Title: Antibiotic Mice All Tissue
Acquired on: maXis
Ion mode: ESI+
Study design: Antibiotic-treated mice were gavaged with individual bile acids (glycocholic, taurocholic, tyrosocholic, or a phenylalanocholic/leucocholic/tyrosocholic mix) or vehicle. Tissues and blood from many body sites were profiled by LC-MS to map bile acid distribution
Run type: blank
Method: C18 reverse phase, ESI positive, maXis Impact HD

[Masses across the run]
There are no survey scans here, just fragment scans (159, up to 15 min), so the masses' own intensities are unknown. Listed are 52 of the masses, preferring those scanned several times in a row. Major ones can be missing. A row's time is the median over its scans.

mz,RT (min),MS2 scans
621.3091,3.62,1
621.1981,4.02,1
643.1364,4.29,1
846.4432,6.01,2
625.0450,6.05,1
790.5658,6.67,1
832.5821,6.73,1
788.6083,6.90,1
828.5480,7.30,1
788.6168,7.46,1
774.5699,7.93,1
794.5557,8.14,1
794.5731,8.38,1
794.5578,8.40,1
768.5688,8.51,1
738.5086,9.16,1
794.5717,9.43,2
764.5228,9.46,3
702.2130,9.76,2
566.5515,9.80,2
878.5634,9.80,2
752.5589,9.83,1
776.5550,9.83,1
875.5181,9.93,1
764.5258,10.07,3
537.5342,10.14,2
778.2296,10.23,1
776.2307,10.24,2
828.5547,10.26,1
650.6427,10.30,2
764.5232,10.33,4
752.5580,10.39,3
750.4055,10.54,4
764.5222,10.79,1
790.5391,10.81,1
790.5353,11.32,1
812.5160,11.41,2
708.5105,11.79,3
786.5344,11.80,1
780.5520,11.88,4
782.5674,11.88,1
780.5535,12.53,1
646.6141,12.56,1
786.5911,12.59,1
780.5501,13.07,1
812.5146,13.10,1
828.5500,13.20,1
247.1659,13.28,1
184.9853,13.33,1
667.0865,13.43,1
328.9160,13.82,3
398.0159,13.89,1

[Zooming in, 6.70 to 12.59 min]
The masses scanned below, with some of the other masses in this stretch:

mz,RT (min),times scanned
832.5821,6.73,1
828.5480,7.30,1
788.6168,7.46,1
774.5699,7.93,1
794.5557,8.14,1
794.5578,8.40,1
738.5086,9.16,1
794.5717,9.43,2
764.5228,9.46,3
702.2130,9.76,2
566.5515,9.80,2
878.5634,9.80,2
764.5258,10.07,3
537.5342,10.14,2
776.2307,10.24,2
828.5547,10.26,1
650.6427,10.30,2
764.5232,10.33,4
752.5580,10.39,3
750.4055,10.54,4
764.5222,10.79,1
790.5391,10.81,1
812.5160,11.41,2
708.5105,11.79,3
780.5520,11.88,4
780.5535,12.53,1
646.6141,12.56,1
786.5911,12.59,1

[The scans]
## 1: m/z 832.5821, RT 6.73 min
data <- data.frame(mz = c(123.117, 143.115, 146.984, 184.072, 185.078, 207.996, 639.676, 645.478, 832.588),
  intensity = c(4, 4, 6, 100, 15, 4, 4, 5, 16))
Ion C48H83NO8P+, likely [M+H]+ of C48H82NO8P; structure open. Likely class: Glycerophospholipids.
Fragment ions: 123.117 C9H15+; 146.984 C4H4O4P+; 832.588 C48H83NO8P+ precursor

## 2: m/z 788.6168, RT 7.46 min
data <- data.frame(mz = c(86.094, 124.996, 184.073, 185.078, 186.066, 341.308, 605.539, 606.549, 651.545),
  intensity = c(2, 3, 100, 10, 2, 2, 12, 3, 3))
phosphatidylcholine; PC 36:1; C44H86NO8P; [M+H]+.

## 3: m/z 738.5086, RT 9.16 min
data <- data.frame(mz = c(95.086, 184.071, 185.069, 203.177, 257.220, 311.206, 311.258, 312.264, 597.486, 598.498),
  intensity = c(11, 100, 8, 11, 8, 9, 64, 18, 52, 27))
Composition C41H73NO8P+; not identified further. Likely class: Glycerophospholipids.
Fragment ions: 95.086 C7H11+; 311.258 C19H35O3+; 597.486 C39H65O4+; 598.498 C35H69NO4P+

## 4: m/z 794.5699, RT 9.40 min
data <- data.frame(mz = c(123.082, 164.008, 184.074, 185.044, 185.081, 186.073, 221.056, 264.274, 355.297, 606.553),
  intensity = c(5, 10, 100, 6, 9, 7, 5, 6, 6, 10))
Ion C45H81NO8P+, likely [M+H]+ of C45H80NO8P; structure open. Likely class: Glycerophospholipids.
Fragment ions: 185.044 C8H9O5+; 185.081 C9H13O4+; 221.056 C8H14O5P+; 355.297 C25H39O+

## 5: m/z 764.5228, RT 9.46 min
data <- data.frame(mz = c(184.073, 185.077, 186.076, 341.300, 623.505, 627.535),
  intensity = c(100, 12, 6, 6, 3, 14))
Composition C43H75NO8P+; not identified further. Likely class: Glycerophospholipids.
Fragment ions: 627.535 C41H71O4+

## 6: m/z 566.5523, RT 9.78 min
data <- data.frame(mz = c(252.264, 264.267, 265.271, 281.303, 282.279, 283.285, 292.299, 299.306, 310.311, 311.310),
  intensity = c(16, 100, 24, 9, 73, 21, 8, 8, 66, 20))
ceramide; Cer 18:1;O2/18:0; C36H71NO3; [M+H]+.
Fragment ions: 264.267 C18H34N+; 282.279 C18H36NO+; 292.299 C20H38N+; 310.311 C20H40NO+

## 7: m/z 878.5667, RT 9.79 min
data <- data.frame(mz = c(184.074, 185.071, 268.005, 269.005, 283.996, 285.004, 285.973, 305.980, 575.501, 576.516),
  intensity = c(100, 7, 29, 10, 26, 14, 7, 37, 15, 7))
[M+H]+ of PC 44:12, C52H80NO8P (rule-based lipid annotation).
Fragment ions: 283.996 C10H7NO7P+; 285.973 C9H5NO8P+; 575.501 C37H67O4+

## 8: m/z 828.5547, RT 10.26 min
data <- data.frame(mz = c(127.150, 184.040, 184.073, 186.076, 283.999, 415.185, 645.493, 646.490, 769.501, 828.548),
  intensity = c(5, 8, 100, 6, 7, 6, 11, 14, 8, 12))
PC 40:9, C48H78NO8P, [M+H]+; phosphatidylcholine by its class-specific fragments. Only the total of carbons and double bonds is known.
Fragment ions: 415.185 C20H32O7P+; 828.548 C48H79NO8P+ precursor

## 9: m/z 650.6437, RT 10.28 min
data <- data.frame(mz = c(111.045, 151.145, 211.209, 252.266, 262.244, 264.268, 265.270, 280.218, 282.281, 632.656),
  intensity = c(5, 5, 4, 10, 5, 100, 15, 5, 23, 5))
Fragments are those of a ceramide. Mass fits Cer 18:1;O2/24:0, C42H83NO3, as [M+H]+.
Fragment ions: 252.266 C17H34N+; 264.268 C18H34N+

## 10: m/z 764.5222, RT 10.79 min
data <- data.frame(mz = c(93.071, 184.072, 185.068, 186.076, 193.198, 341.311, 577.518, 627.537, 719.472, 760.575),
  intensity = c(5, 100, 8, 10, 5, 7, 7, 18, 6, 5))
Best ion formula, uncertain: C43H75NO8P+. Likely class: Glycerophospholipids.
Fragment ions: 93.071 C7H9+; 577.518 C37H69O4+; 627.537 C41H71O4+

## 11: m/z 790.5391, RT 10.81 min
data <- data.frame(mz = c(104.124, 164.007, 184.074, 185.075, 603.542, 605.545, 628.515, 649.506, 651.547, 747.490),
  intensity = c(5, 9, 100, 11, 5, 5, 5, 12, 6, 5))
Composition C45H77NO8P+; not identified further. Likely class: Glycerophospholipids.
Fragment ions: 747.490 C43H72O8P+ loss of C2H5N

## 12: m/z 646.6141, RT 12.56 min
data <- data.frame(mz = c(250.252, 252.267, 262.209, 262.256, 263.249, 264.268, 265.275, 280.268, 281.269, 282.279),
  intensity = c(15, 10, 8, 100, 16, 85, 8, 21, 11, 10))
Level 3: Cer 18:1;O2/24:2 | C42H79NO3 | [M+H]+.
Fragment ions: 250.252 C17H32N+; 252.267 C17H34N+; 264.268 C18H34N+; 282.279 C18H36NO+

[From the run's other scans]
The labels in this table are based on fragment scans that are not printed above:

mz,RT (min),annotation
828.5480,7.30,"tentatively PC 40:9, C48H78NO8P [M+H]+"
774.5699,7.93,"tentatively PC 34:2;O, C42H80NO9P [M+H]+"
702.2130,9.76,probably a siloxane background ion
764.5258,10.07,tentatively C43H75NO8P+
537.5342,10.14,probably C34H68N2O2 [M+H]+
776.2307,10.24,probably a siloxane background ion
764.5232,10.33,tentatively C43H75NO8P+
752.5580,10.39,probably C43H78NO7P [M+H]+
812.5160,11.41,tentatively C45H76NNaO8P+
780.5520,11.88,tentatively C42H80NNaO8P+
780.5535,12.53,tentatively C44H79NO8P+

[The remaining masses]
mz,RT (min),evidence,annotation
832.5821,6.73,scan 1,probably C48H82NO8P [M+H]+
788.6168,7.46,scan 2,"PC 36:1, C44H86NO8P [M+H]+"
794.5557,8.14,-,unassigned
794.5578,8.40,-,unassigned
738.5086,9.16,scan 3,C41H73NO8P+
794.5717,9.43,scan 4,probably C45H80NO8P [M+H]+
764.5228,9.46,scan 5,C43H75NO8P+
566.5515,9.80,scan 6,"Cer 18:1;O2/18:0, C36H71NO3 [M+H]+"
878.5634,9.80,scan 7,"PC 44:12, C52H80NO8P [M+H]+"
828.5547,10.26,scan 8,"PC 40:9, C48H78NO8P [M+H]+"
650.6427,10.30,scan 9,"Cer 18:1;O2/24:0, C42H83NO3 [M+H]+"
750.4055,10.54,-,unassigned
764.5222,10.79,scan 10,tentatively C43H75NO8P+
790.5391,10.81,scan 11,C45H77NO8P+
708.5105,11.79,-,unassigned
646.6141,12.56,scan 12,"Cer 18:1;O2/24:2, C42H79NO3 [M+H]+"
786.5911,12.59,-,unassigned